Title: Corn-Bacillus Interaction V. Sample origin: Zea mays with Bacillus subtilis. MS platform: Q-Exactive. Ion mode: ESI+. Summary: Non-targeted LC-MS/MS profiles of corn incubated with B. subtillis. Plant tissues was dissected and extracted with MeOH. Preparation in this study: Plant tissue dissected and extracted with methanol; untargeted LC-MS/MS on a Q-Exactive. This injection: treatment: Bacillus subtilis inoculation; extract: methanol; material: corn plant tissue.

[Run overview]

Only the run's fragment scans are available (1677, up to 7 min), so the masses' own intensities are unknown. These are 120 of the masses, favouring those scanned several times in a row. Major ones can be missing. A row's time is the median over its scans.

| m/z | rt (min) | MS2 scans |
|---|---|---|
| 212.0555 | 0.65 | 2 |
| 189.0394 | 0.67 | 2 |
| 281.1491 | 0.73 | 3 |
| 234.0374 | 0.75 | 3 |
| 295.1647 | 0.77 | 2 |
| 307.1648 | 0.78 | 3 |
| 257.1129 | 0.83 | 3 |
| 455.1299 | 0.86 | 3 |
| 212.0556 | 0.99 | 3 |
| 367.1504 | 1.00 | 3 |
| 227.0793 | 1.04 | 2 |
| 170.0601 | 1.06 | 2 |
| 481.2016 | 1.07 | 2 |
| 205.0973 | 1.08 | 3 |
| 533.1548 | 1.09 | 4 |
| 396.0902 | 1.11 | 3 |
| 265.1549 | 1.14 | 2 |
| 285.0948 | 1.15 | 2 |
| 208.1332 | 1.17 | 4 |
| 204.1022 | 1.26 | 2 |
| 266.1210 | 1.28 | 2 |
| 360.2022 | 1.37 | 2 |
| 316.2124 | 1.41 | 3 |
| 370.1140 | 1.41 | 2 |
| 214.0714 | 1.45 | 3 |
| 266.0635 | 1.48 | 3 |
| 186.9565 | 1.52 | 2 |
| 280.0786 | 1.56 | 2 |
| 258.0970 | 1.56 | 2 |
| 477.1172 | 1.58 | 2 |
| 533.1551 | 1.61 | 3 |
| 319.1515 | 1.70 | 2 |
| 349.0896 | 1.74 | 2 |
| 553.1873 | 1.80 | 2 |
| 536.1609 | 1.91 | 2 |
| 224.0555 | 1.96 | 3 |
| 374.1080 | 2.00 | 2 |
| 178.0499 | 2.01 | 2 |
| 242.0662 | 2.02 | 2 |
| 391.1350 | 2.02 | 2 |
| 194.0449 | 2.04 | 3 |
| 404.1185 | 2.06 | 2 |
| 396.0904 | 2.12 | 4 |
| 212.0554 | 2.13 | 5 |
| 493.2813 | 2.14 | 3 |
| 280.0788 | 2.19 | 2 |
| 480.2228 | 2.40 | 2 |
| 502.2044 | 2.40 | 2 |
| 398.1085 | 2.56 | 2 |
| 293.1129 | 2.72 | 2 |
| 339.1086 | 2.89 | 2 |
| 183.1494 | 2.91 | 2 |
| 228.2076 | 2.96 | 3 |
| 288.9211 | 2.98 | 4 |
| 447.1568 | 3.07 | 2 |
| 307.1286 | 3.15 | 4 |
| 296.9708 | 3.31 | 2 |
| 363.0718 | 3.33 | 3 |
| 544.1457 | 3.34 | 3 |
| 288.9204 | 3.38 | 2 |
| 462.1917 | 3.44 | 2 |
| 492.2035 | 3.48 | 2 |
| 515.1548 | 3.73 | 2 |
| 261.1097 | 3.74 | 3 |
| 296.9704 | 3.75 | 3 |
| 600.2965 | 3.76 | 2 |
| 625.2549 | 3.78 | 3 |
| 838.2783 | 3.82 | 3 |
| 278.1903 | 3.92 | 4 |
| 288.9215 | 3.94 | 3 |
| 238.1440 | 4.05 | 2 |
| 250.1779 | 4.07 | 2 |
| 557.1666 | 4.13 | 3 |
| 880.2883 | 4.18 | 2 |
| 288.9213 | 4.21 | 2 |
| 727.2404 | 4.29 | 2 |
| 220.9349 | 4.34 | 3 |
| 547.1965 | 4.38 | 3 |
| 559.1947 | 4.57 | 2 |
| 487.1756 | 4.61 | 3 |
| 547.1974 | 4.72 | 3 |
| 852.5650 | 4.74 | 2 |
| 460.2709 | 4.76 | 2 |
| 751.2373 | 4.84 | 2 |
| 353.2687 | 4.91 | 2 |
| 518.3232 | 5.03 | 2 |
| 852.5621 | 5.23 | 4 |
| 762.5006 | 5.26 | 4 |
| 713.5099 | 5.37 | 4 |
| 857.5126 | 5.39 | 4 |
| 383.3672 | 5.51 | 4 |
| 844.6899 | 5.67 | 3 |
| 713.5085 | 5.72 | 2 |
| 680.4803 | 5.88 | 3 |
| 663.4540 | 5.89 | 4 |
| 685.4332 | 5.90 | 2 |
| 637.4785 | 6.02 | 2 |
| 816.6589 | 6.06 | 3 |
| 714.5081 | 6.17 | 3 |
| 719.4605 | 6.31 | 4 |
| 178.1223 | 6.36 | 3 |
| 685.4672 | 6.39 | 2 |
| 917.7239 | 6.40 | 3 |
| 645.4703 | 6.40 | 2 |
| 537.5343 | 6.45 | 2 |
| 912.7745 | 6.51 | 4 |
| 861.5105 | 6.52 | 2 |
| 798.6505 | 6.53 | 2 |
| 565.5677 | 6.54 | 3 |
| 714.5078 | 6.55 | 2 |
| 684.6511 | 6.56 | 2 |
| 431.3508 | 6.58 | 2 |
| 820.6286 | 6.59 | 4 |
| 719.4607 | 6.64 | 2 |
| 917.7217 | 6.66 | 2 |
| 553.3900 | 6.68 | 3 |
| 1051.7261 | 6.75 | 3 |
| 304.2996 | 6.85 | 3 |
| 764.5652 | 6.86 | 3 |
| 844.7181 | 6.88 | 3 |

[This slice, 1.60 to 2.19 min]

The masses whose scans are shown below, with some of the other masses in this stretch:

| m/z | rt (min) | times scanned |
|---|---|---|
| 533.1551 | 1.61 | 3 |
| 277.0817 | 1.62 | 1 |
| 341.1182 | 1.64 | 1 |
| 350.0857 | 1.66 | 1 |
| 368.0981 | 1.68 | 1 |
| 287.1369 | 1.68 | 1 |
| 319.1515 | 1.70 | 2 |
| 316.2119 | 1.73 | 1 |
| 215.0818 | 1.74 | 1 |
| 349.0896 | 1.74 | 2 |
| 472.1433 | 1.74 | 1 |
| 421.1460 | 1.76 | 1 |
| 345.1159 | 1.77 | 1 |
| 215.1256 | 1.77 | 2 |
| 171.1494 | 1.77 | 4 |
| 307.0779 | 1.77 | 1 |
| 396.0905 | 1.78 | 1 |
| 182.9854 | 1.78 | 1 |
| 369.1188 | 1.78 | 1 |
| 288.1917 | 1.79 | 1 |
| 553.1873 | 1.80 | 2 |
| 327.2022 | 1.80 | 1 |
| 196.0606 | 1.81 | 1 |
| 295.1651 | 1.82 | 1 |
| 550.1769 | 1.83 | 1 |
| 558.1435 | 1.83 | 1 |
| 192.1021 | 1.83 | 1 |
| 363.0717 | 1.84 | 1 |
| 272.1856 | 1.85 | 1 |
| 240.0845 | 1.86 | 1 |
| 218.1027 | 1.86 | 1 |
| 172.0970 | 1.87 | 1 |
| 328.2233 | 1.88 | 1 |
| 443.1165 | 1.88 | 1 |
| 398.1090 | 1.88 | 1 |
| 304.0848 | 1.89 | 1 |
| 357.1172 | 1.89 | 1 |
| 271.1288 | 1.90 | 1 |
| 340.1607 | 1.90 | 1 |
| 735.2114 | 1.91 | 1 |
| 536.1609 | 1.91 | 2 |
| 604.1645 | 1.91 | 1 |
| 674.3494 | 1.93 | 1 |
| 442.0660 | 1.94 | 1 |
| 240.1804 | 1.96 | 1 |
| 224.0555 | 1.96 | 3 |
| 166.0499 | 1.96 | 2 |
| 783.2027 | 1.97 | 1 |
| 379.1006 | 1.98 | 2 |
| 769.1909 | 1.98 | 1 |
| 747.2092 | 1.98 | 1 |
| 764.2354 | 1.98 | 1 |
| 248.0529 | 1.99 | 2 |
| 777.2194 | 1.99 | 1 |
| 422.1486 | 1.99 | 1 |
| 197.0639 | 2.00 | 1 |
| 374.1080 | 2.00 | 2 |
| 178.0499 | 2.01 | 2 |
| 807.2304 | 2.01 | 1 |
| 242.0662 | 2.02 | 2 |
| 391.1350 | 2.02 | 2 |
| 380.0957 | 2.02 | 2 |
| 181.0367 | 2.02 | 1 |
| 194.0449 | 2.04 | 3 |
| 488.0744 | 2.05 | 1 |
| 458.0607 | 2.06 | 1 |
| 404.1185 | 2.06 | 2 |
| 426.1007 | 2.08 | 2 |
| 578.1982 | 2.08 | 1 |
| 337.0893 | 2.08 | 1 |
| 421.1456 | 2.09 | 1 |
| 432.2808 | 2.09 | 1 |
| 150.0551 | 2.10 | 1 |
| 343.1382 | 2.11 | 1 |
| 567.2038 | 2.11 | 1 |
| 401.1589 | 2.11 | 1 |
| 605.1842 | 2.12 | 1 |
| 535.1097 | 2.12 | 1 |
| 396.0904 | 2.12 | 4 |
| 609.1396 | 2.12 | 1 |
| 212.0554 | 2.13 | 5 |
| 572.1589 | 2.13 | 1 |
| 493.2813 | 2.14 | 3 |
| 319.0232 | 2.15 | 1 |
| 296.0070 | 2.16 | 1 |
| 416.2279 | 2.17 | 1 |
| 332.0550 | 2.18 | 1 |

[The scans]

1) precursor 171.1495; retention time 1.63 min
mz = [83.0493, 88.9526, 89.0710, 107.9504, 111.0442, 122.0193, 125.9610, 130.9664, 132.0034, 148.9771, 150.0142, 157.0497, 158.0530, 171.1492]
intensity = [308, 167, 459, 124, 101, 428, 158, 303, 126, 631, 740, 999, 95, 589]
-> Best ion formula, uncertain: C9H19N2O+. This spectrum alone may not be enough to confirm it. Some main peaks are unassigned, so the spectrum may be mixed.

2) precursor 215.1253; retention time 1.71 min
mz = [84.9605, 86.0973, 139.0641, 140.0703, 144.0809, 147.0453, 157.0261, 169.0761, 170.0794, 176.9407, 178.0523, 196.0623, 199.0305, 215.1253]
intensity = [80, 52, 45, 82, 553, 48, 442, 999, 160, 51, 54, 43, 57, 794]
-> Best ion formula, uncertain: C9H20NaO4+. This ion alone may not settle the call. Some main peaks are unassigned, so the spectrum may be mixed.

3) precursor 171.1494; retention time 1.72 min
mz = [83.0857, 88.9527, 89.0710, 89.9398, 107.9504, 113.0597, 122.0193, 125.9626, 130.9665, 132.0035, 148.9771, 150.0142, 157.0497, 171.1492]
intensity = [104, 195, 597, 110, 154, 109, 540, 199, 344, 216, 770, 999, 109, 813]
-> Best ion formula, uncertain: C9H19N2O+. This spectrum alone may not be enough to confirm it. Some main peaks are unassigned, so the spectrum may be mixed.

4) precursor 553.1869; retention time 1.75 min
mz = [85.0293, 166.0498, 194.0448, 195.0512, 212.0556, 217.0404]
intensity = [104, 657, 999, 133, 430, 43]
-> Tentatively DIBOA dihexose, COc1ccc2c(c1)OC(OC1OC(CO)C(O)C(OC3OC(CO)C(O)C(O)C3O)C1O)C(=O)N2O or a related isomer (C21H29NO15, [M+NH4]+). Estimated probability 0.53. Likely class: Benzoxazines.
Peaks: 212.0556 C9H10NO5+; 194.0448 C9H8NO4+; 166.0498 C8H8NO3+; 85.0293 C4H5O2+
Chance of each structure for C21H29NO15 [M+NH4]+: DIBOA dihexose, COc1ccc2c(c1)OC(OC1OC(CO)C(O)C(OC3OC(CO)C(O)C(O)C3O)C1O)C(=O)N2O, p=0.26; COc1ccc2c(c1)OC(OC1OC(CO)C(O)C(O)C1O)C(=O)N2OC1OC(CO)C(O)C(O)C1O, p=0.13; COc1ccc2c(c1)OC(OC1OC(COC3OC(CO)C(O)C(O)C3O)C(O)C(O)C1O)C(=O)N2O (in silico), p=0.05; COc1ccc2c(c1)OC(OC1OC(CO)C(OC3OC(CO)C(O)C(O)C3O)C(O)C1O)C(=O)N2O (in silico), p=0.03; DIMBOA + O-Hex-Hex, COc1ccc2c(c1)OC(OC1OC(CO)C(O)C(O)C1OC1OC(CO)C(O)C(O)C1O)C(=O)N2O (in silico), p=0.03; something else, p=0.50

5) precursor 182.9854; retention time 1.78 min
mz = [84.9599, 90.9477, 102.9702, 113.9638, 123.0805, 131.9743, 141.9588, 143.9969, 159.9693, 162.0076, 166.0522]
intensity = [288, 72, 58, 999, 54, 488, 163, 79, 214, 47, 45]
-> Likely inorganic or metal-containing ion. Estimated probability 0.80.

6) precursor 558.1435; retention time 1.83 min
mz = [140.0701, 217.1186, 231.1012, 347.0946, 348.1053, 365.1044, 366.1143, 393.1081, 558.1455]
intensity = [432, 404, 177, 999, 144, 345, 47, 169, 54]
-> Elutes with scan 4, and together they fit one molecule, C21H29NO15, as [M+NH4]+ there and [M+Na]+ here. That would make the ion C21H29NNaO15+.
Peaks: 558.1455 precursor; 366.1143 C15H21NNaO8+ loss of C6H8O7; 365.1044 C12H22NaO11+ loss of C9H7NO4; 348.1053 C15H19NNaO7+; 347.0946 C12H20NaO10+; 231.1012 C14H15O3+; 140.0701 C7H10NO2+
Chance of each structure for C21H29NO15 [M+Na]+: COc1ccc2c(c1)OC(OC1OC(COC3OC(CO)C(O)C(O)C3O)C(O)C(O)C1O)C(=O)N2O (in silico), p=0.06; COc1ccc2c(c1)OC(OC1OC(CO)C(OC3OC(CO)C(O)C(O)C3O)C(O)C1O)C(=O)N2O (in silico), p=0.04; something else, p=0.90

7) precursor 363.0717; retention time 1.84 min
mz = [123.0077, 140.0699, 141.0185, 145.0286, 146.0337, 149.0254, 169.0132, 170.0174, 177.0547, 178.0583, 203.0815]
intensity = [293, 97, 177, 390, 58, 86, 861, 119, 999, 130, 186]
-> C17H15O9+; most likely C17H14O9 as [M+H]+. No structure assigned. Estimated probability 0.81.
Peaks: 177.0547 C10H9O3+ loss of C7H6O6; 169.0132 C7H5O5+ loss of C10H10O4; 145.0286 C9H5O2+; 141.0185 C6H5O4+

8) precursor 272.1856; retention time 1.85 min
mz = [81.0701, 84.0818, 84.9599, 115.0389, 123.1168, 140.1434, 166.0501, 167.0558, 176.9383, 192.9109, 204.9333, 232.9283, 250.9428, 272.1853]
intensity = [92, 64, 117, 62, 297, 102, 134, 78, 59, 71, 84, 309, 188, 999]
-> Best ion formula, uncertain: C14H26NO4+.

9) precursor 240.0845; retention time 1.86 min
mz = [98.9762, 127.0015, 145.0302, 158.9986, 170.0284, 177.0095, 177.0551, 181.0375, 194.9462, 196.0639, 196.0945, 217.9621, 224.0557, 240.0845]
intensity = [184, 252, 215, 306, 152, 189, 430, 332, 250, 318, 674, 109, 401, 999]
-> Ion formula C9H15NNaO5+; adduct and structure open. This ion alone may not settle the call. Some main peaks are unassigned, so the spectrum may be mixed.

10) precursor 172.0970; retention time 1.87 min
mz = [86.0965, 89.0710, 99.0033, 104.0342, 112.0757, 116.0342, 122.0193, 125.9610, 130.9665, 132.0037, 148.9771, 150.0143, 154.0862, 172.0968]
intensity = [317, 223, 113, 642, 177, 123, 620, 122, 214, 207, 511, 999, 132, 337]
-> Best ion formula, uncertain: C8H14NO3+. Some main peaks are unassigned, so the spectrum may be mixed.

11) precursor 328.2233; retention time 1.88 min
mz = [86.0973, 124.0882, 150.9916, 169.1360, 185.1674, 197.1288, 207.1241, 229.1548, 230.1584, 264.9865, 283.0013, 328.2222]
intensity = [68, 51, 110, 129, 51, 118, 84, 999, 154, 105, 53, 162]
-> C16H30N3O4+; most likely C16H29N3O4 as [M+H]+. No structure assigned. A better scan would help confirm this. Estimated probability 0.93.
Peaks: 328.2222 precursor; 229.1548 C11H21N2O3+ loss of C5H9NO; 197.1288 C10H17N2O2+ loss of C6H13NO2; 86.0973 C5H12N+
Chance of each structure for C16H29N3O4 [M+H]+: CCC(C)C(NC(=O)C1CCCN1C(=O)C(N)C(C)C)C(=O)O, p=0.26; Diprotin B, CC(C)CC(NC(=O)C1CCCN1C(=O)C(N)C(C)C)C(=O)O, p=0.23; Ile-Pro-Val, CCC(C)C(N)C(=O)N1CCCC1C(=O)NC(C(=O)O)C(C)C, p=0.04; something else, p=0.47

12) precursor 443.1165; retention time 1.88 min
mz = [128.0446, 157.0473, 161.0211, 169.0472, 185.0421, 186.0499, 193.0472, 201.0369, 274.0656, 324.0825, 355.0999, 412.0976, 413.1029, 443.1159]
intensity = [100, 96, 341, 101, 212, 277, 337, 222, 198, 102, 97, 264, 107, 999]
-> C17H24NaO12+; most likely C17H24O12 as [M+Na]+. No structure assigned. Estimated probability 0.81.
Peaks: 443.1159 precursor; 412.0976 C16H21NaO11+•; 355.0999 C14H20NaO9+ loss of C3H4O3; 201.0369 C6H10NaO6+; 193.0472 C8H10NaO4+; 185.0421 C6H10NaO5+; 169.0472 C6H10NaO4+; 161.0211 C7H6NaO3+; 157.0473 C5H10NaO4+

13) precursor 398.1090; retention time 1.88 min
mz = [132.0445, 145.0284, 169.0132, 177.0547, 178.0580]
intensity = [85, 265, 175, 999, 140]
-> C17H20NO10+; most likely C17H16O10 as [M+NH4]+. No structure assigned. Estimated probability 0.88. Likely class: Cinnamic acids and derivatives.
Peaks: 177.0547 C10H9O3+; 169.0132 C7H5O5+; 145.0284 C9H5O2+
Chance of each structure for C17H16O10 [M+NH4]+: COc1cc(C=CC(=O)OC2C(O)C=C(C(=O)O)OC2C(=O)O)ccc1O (in silico), p=0.16; something else, p=0.84

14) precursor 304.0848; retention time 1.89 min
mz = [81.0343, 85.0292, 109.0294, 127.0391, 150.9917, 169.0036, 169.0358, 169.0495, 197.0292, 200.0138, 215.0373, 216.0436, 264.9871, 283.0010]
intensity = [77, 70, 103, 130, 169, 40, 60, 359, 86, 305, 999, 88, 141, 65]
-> By mass alone: 127.0391 C6H7O3+, 85.0292 C4H5O2+, 81.0343 C5H5O+.

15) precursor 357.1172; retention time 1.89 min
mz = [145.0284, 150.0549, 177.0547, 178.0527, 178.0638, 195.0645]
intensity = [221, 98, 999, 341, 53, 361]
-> Ion formula C16H21O9+; adduct and structure open. This ion alone may not settle the call. Estimated probability 0.95.
Peaks: 195.0645 C10H11O4+ loss of C6H10O5; 177.0547 C10H9O3+ loss of C6H12O6; 145.0284 C9H5O2+

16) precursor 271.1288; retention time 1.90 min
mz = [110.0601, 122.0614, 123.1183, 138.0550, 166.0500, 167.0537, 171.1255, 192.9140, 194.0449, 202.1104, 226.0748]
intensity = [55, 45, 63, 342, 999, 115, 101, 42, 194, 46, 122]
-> Best ion formula, uncertain: C12H19N2O5+. Estimated probability 0.52.
Peaks: 194.0449 C9H8NO4+; 166.0500 C8H8NO3+ loss of C4H11NO2; 138.0550 C7H8NO2+ loss of C5H11NO3; 110.0601 C6H8NO+ loss of C6H11NO4
Chance of each structure for C12H15NO5 [M+NH4]+: CCOC1Oc2cc(OC)ccc2N(OC)C1=O (in silico), p=0.11; something else, p=0.89

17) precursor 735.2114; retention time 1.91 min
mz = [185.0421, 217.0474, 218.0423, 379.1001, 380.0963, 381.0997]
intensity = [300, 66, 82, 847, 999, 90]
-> Ion formula C32H40NaO18+; adduct and structure open. Estimated probability 0.93.
Peaks: 380.0963 C14H20O12+•; 379.1001 C16H20NaO9+; 217.0474 C10H10NaO4+; 185.0421 C6H10NaO5+

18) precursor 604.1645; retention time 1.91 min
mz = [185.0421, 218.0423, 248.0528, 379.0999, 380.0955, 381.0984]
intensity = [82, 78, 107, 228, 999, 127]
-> C26H31NNaO14+; most likely C26H31NO14 as [M+Na]+. No structure assigned. Estimated probability 0.74.
Peaks: 380.0955 C15H19NNaO9+; 379.0999 C16H20NaO9+; 248.0528 C10H11NNaO5+; 218.0423 C9H9NNaO4+; 185.0421 C6H10NaO5+

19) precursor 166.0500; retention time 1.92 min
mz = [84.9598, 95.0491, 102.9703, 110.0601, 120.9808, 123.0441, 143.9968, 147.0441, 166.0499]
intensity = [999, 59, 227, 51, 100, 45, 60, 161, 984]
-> Ion formula C8H8NO3+; adduct and structure open. Possibly formed in the source. Some main peaks are unassigned, so the spectrum may be mixed.

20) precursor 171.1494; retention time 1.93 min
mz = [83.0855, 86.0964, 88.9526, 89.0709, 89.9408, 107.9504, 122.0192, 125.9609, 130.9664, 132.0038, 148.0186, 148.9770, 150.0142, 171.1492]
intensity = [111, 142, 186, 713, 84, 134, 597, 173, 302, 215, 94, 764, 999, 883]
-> Best ion formula, uncertain: C9H19N2O+. Possibly formed in the source. Some main peaks are unassigned, so the spectrum may be mixed.

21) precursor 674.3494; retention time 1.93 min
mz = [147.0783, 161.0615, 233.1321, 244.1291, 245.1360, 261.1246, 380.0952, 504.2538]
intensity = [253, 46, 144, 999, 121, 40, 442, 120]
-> C32H48N7O9+; most likely C32H47N7O9 as [M+H]+. No structure assigned. Estimated probability 0.95.
Peaks: 380.0952 C13H14N7O7+; 261.1246 C14H17N2O3+; 245.1360 C8H17N6O3+; 244.1291 C10H18N3O4+; 233.1321 C18H17+; 147.0783 C8H9N3+•
Chance of each structure for C32H47N7O9 [M+H]+: CC(N)C(=O)NC(C(=O)N1CCCC1C(=O)NC(Cc1ccc(O)cc1)C(=O)N1CCCC1C(=O)NC(CCC(N)=O)C(=O)O)C(C)C, p=0.12; CCC(C)C(NC(=O)CN)C(=O)N1CCCC1C(=O)NC(Cc1ccc(O)cc1)C(=O)N1CCCC1C(=O)NC(CCC(N)=O)C(=O)O (in silico), p=0.03; something else, p=0.85

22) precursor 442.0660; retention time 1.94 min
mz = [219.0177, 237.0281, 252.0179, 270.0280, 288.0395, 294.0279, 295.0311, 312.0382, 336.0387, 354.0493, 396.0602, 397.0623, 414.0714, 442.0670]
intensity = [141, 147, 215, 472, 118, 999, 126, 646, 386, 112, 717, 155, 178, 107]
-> Neutral losses: CO to 414.0714, CH2O2 to 396.0602.

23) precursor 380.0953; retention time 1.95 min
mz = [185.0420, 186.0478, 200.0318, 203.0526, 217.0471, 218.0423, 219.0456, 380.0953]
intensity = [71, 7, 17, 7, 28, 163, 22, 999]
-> Tentatively HMBOA + O-Hex, COc1ccc2c(c1)OC(OC1OC(CO)C(O)C(O)C1O)C(=O)N2 or a related isomer (C15H19NO9, [M+Na]+). Estimated probability 0.70.
Peaks: 380.0953 precursor; 218.0423 C9H9NNaO4+ loss of C6H10O5; 217.0471 C10H10NaO4+ loss of C5H9NO5; 203.0526 C6H12NaO6+ loss of C9H7NO3; 200.0318 C9H7NNaO3+ loss of C6H12O6; 185.0420 C6H10NaO5+ loss of C9H9NO4

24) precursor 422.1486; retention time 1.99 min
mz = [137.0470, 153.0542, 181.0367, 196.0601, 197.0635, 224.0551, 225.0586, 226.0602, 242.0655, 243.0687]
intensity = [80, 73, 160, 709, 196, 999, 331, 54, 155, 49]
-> Tentatively COc1ccc2c(c1OC)OC(OC1OC(CO)C(O)C(O)C1O)C(=O)N2O or a related isomer (C16H21NO11, [M+NH4]+). The selected precursor is its M+1 isotope peak. Estimated probability 0.55.

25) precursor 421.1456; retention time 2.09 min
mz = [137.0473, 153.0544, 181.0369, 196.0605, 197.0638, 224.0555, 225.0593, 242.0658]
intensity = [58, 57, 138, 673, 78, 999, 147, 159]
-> [M+NH4]+ of C16H21NO11; probably COc1ccc2c(c1OC)OC(OC1OC(CO)C(O)C(O)C1O)C(=O)N2O or a near isomer. Estimated probability 0.72. Likely class: Organooxygen compounds.
Peaks: 242.0658 C10H12NO6+ loss of C6H13NO5; 224.0555 C10H10NO5+ loss of C6H15NO6; 196.0605 C9H10NO4+; 181.0369 C8H7NO4+•; 153.0544 C8H9O3+

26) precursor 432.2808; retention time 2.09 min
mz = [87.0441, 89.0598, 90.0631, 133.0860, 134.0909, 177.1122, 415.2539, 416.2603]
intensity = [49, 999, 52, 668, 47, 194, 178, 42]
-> Likely Nonaethylene glycol, OCCOCCOCCOCCOCCOCCOCCOCCOCCO (C18H38O10, [M+NH4]+). Estimated probability 0.87. Likely class: Organooxygen compounds.
Peaks: 415.2539 C18H39O10+ loss of NH3; 177.1122 C8H17O4+ from *CCOCCOCCOCCO; 133.0860 C6H13O3+ from *CCOCCOCCO; 89.0598 C4H9O2+ from *CCOCCO; 87.0441 C4H7O2+
Chance of each structure for C18H38O10 [M+NH4]+: Nonaethylene glycol, OCCOCCOCCOCCOCCOCCOCCOCCOCCO, p=0.87; something else, p=0.13

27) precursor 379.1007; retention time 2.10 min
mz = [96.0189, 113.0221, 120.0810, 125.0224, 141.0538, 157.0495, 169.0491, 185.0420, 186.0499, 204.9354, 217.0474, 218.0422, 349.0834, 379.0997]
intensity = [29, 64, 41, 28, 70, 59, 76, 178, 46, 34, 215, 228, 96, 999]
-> Neutral losses: C6H10O5 to 217.0474. By mass alone: 120.0810 C8H10N+, 96.0189 C3H2N3O+. Commonly read as 120.0810 (phenylalanine immonium), though other structures fit.

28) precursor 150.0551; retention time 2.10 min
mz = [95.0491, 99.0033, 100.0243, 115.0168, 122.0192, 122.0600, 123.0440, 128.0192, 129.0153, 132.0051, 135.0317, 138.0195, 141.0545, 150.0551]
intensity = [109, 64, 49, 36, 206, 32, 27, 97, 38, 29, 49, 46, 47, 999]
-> Best ion formula, uncertain: C8H8NO2+.

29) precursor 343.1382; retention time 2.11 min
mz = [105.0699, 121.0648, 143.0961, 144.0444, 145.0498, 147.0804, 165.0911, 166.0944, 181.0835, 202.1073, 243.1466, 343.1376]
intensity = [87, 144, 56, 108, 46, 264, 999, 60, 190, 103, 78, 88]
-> Best ion formula, uncertain: C16H23O8+. This ion alone may not settle the call. Estimated probability 0.63.
Peaks: 343.1376 precursor; 165.0911 C10H13O2+ loss of C6H10O6; 147.0804 C10H11O+ loss of C6H12O7; 121.0648 C8H9O+; 105.0699 C8H9+

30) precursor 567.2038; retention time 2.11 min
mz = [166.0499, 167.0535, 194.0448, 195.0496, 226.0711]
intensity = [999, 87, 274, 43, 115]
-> C22H35N2O15+; most likely C22H31NO15 as [M+NH4]+. No structure assigned. Estimated probability 0.99. Likely class: Benzoxazines.
Peaks: 226.0711 C10H12NO5+; 194.0448 C9H8NO4+; 166.0499 C8H8NO3+
Chance of each structure for C22H31NO15 [M+NH4]+: COc1ccc2c(c1)OC(OC1OC(CO)C(O)C(OC3OC(CO)C(O)C(O)C3O)C1O)C(=O)N2OC (in silico), p=0.07; COc1ccc2c(c1)OC(OC1OC(COC3OC(CO)C(O)C(O)C3O)C(O)C(O)C1O)C(=O)N2OC (in silico), p=0.05; COc1ccc2c(c1)OC(OC1OC(CO)C(OC3OC(CO)C(O)C(O)C3O)C(O)C1O)C(=O)N2OC (in silico), p=0.04; something else, p=0.84

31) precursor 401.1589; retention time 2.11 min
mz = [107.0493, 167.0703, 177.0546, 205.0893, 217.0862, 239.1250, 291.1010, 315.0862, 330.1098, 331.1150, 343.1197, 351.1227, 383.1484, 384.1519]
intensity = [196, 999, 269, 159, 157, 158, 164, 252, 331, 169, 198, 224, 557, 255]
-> Ion formula C22H25O7+; adduct and structure open. Estimated probability 1.00.
Peaks: 383.1484 C22H23O6+ loss of H2O; 351.1227 C21H19O5+; 330.1098 C18H18O6+•; 315.0862 C17H15O6+ loss of C5H10O; 291.1010 C19H15O3+; 217.0862 C13H13O3+ loss of C9H12O4; 177.0546 C10H9O3+; 167.0703 C9H11O3+; 107.0493 C7H7O+
Chance of each structure: syringaresinol, COc1cc(C2OCC3C(c4cc(OC)c(O)c(OC)c4)OCC23)cc(OC)c1O as [M+H-H2O]+, p=0.28; COc1cc(-c2oc(-c3cc(OC)c(O)c(OC)c3)c(C)c2C)cc(OC)c1O as [M+H]+, p=0.04; something else, p=0.68

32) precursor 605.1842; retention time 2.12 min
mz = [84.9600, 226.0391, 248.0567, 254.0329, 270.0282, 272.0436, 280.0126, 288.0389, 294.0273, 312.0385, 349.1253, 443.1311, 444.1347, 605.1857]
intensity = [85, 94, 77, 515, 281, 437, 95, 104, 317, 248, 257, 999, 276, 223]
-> C27H34NaO14+; most likely C27H34O14 as [M+Na]+. No structure assigned. Estimated probability 0.80.
Peaks: 605.1857 precursor; 443.1311 C21H24NaO9+ loss of C6H10O5; 349.1253 C16H22NaO7+

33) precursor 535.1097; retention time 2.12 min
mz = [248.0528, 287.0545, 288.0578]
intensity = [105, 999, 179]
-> Ion formula C24H23O14+; adduct and structure open. Estimated probability 1.00. Likely class: Flavonoids.
Peaks: 287.0545 C15H11O6+; 248.0528 C9H12O8+•

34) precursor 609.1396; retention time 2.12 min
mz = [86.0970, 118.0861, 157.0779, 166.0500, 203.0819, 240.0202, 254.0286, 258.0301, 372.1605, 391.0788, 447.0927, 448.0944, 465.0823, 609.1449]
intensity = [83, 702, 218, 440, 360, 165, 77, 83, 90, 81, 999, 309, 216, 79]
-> By mass alone: 118.0861 C5H12NO2+, 86.0970 C5H12N+.

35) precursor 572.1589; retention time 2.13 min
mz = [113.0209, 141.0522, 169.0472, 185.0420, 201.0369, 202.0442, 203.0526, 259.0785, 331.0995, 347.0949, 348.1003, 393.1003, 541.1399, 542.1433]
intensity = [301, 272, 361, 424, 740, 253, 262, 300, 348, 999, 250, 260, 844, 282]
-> Elutes with scan 30, and together they fit one molecule, C22H31NO15, as [M+NH4]+ there and [M+Na]+ here. That would make the ion C22H31NNaO15+.
Peaks: 541.1399 C21H28NNaO14+•; 393.1003 C13H22NaO12+ loss of C9H9NO3; 347.0949 C12H20NaO10+; 331.0995 C12H20NaO9+; 259.0785 C9H16NaO7+; 203.0526 C6H12NaO6+; 201.0369 C6H10NaO6+; 185.0420 C6H10NaO5+; 169.0472 C6H10NaO4+; 141.0522 C5H10NaO3+; 113.0209 C3H6NaO3+

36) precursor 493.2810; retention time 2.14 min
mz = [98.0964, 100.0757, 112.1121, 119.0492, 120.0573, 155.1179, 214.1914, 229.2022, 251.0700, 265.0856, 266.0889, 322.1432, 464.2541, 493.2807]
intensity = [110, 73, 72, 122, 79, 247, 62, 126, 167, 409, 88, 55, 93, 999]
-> Tentatively O=C1C2c3cc(ccc3OC2c2ccc(O)cc2)C2CC(O)=NCCCN1CCCCNCCCN2 or a related isomer (C28H36N4O4, [M+H]+). Estimated probability 0.52. Likely class: 2-arylbenzofuran flavonoids.
Peaks: 493.2807 precursor; 464.2541 C27H34N3O4+ loss of CH3N; 322.1432 C20H20NO3+ loss of C8H17N3O; 265.0856 C17H13O3+; 251.0700 C16H11O3+; 229.2022 C11H25N4O+; 214.1914 C11H24N3O+; 155.1179 C8H15N2O+; 120.0573 C8H8O+•; 119.0492 C8H7O+; 112.1121 C7H14N+; 100.0757 C5H10NO+; 98.0964 C6H12N+
Chance of each structure for C28H36N4O4 [M+H]+: O=C1C2c3cc(ccc3OC2c2ccc(O)cc2)C2CC(O)=NCCCN1CCCCNCCCN2, p=0.35; O=C1CC2NCCCNCCCCN(CCCN1)C(=O)C=Cc1ccc(O)c(c1)Oc1ccc2cc1, p=0.12; O=C1CC2NCCCNCCCCN(CCCN1)C(=O)C1c3c(cccc32)OC1c1ccc(O)cc1, p=0.11; O=C1CC2NCCCCNCCCN(CCCN1)C(=O)C1c3cc2ccc3OC1c1ccc(O)cc1, p=0.06; something else, p=0.36

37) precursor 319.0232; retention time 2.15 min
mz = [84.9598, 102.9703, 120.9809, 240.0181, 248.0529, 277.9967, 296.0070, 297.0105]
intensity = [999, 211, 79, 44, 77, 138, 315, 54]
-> Reads as calcium adduct ion (CaC12H11N2O6+). Estimated probability 0.58.

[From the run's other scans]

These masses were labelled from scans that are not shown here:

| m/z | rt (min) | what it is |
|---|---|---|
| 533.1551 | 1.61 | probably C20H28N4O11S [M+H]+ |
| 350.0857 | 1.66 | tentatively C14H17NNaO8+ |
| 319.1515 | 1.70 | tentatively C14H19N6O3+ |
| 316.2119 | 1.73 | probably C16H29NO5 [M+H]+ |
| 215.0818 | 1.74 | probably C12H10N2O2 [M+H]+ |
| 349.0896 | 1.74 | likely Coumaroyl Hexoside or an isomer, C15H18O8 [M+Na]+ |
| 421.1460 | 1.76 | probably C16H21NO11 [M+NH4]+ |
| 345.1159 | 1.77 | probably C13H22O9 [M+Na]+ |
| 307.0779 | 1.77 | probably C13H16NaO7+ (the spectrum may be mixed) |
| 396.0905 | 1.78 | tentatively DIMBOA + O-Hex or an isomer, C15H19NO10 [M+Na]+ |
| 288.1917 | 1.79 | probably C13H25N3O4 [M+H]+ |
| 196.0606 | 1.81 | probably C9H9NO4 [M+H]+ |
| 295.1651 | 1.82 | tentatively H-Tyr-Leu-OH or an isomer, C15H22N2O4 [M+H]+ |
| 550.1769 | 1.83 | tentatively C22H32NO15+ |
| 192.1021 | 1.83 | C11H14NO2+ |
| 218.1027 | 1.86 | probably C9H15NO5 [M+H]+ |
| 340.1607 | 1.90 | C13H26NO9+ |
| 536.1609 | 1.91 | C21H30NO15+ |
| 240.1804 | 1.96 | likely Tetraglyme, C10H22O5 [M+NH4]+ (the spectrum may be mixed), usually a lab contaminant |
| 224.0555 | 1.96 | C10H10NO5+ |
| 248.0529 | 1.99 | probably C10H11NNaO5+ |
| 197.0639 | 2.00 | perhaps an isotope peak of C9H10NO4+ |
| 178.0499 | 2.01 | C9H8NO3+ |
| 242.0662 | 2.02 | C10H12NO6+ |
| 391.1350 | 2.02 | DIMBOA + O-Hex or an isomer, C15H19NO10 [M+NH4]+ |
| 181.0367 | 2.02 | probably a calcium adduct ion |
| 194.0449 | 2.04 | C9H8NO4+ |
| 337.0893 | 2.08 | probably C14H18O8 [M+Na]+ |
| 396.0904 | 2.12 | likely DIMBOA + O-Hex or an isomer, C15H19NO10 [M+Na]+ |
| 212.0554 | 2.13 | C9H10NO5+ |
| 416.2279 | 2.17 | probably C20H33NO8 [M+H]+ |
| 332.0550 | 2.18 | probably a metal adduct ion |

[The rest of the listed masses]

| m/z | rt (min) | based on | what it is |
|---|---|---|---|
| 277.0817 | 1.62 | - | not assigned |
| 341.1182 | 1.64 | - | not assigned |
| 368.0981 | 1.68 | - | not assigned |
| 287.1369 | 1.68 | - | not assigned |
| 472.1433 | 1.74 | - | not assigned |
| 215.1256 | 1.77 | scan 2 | tentatively C9H20NaO4+ (the spectrum may be mixed) |
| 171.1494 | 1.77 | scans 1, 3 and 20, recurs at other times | tentatively C9H19N2O+ (the spectrum may be mixed) (perhaps background, or a peak's tail) |
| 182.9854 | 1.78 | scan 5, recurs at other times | probably an inorganic or metal-containing ion (perhaps background, or a peak's tail) |
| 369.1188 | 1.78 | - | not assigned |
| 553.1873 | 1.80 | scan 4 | tentatively DIBOA dihexose or an isomer, C21H29NO15 [M+NH4]+ |
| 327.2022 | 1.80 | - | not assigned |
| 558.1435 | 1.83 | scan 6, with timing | probably [M+Na]+ of the molecule that gives 553.1873 (tentatively DIBOA dihexose or an isomer) |
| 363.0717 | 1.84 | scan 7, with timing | probably [M+H-H2O]+ of the molecule that gives 398.1090 (C17H16O10) |
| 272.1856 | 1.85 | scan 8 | tentatively C14H26NO4+ |
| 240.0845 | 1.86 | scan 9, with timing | probably [M+Na]+ of the molecule that gives 218.1027 (C9H15NO5) |
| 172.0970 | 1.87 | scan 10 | tentatively C8H14NO3+ (the spectrum may be mixed) |
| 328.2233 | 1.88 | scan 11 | probably C16H29N3O4 [M+H]+ |
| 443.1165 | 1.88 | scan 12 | probably C17H24O12 [M+Na]+ |
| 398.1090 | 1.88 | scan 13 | probably C17H16O10 [M+NH4]+ |
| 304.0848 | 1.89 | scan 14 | not assigned |
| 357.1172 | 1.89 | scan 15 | probably C16H21O9+ |
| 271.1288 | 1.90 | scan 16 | tentatively C12H19N2O5+ |
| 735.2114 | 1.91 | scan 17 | C32H40NaO18+ |
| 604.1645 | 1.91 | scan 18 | probably C26H31NO14 [M+Na]+ |
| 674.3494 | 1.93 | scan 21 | probably C32H47N7O9 [M+H]+ |
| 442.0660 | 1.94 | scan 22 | not assigned |
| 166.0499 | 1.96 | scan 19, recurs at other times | probably C8H8NO3+ (the spectrum may be mixed) (perhaps background, or a peak's tail) |
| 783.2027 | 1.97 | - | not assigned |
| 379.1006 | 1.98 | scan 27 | not assigned |
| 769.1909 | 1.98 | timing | probably [2M+Na]+ of the molecule that gives 391.1350 (DIMBOA + O-Hex or an isomer) |
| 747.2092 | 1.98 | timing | probably [2M+H]+ of the molecule that gives 391.1350 (DIMBOA + O-Hex or an isomer) |
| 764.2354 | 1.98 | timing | probably [2M+NH4]+ of the molecule that gives 391.1350 (DIMBOA + O-Hex or an isomer) |
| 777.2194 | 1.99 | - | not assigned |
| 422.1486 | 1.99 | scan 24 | perhaps an isotope peak of C16H25N2O11+ |
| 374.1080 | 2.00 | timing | probably [M+H]+ of the molecule that gives 391.1350 (DIMBOA + O-Hex or an isomer) |
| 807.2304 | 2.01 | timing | probably [2M+H]+ of the molecule that gives 421.1456 (C16H21NO11) |
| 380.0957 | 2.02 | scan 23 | tentatively HMBOA + O-Hex or an isomer, C15H19NO9 [M+Na]+ |
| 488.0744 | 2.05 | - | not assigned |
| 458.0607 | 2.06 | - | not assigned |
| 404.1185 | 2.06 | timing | probably [M+H]+ of the molecule that gives 421.1456 (C16H21NO11) |
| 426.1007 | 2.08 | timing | probably [M+Na]+ of the molecule that gives 421.1456 (C16H21NO11) |
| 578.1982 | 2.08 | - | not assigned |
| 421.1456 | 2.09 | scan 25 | likely COc1ccc2c(c1OC)OC(OC1OC(CO)C(O)C(O)C1O)C(=O)N2O or an isomer, C16H21NO11 [M+NH4]+ |
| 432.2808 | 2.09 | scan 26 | likely Nonaethylene glycol, C18H38O10 [M+NH4]+, usually a lab contaminant |
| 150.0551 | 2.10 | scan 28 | tentatively C8H8NO2+ |
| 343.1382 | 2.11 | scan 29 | tentatively C16H23O8+ |
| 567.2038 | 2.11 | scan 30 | probably C22H31NO15 [M+NH4]+ |
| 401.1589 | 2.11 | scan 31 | C22H25O7+ |
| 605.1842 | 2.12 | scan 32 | probably C27H34O14 [M+Na]+ |
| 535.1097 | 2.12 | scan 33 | C24H23O14+ |
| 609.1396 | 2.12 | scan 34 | not assigned |
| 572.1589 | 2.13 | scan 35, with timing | probably [M+Na]+ of the molecule that gives 567.2038 (C22H31NO15) |
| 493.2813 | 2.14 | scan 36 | tentatively O=C1C2c3cc(ccc3OC2c2ccc(O)cc2)C2CC(O)=NCCCN1CCCCNCCCN2 or an isomer, C28H36N4O4 [M+H]+ |
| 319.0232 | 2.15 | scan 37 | probably a calcium adduct ion |
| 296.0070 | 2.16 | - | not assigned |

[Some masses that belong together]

- At 1.80 min, 2 masses probably come from one molecule, tentatively DIBOA dihexose or an isomer (C21H29NO15): 553.1873 [M+NH4]+ and 558.1435 [M+Na]+.
- At 1.86 min, 2 masses probably come from one molecule, C9H15NO5: 218.1027 [M+H]+ and 240.0845 [M+Na]+.
- At 1.88 min, 2 masses probably come from one molecule, C17H16O10: 398.1090 [M+NH4]+ and 363.0717 [M+H-H2O]+.
- At 2.02 min, 5 masses probably come from one molecule, DIMBOA + O-Hex or an isomer (C15H19NO10): 391.1350 [M+NH4]+, 374.1080 [M+H]+, 747.2092 [2M+H]+, 769.1909 [2M+Na]+ and 764.2354 [2M+NH4]+.
- At 2.09 min, 4 masses probably come from one molecule, likely COc1ccc2c(c1OC)OC(OC1OC(CO)C(O)C(O)C1O)C(=O)N2O or an isomer (C16H21NO11): 421.1456 [M+NH4]+, 404.1185 [M+H]+, 426.1007 [M+Na]+ and 807.2304 [2M+H]+.
- At 2.11 min, 2 masses probably come from one molecule, C22H31NO15: 567.2038 [M+NH4]+ and 572.1589 [M+Na]+.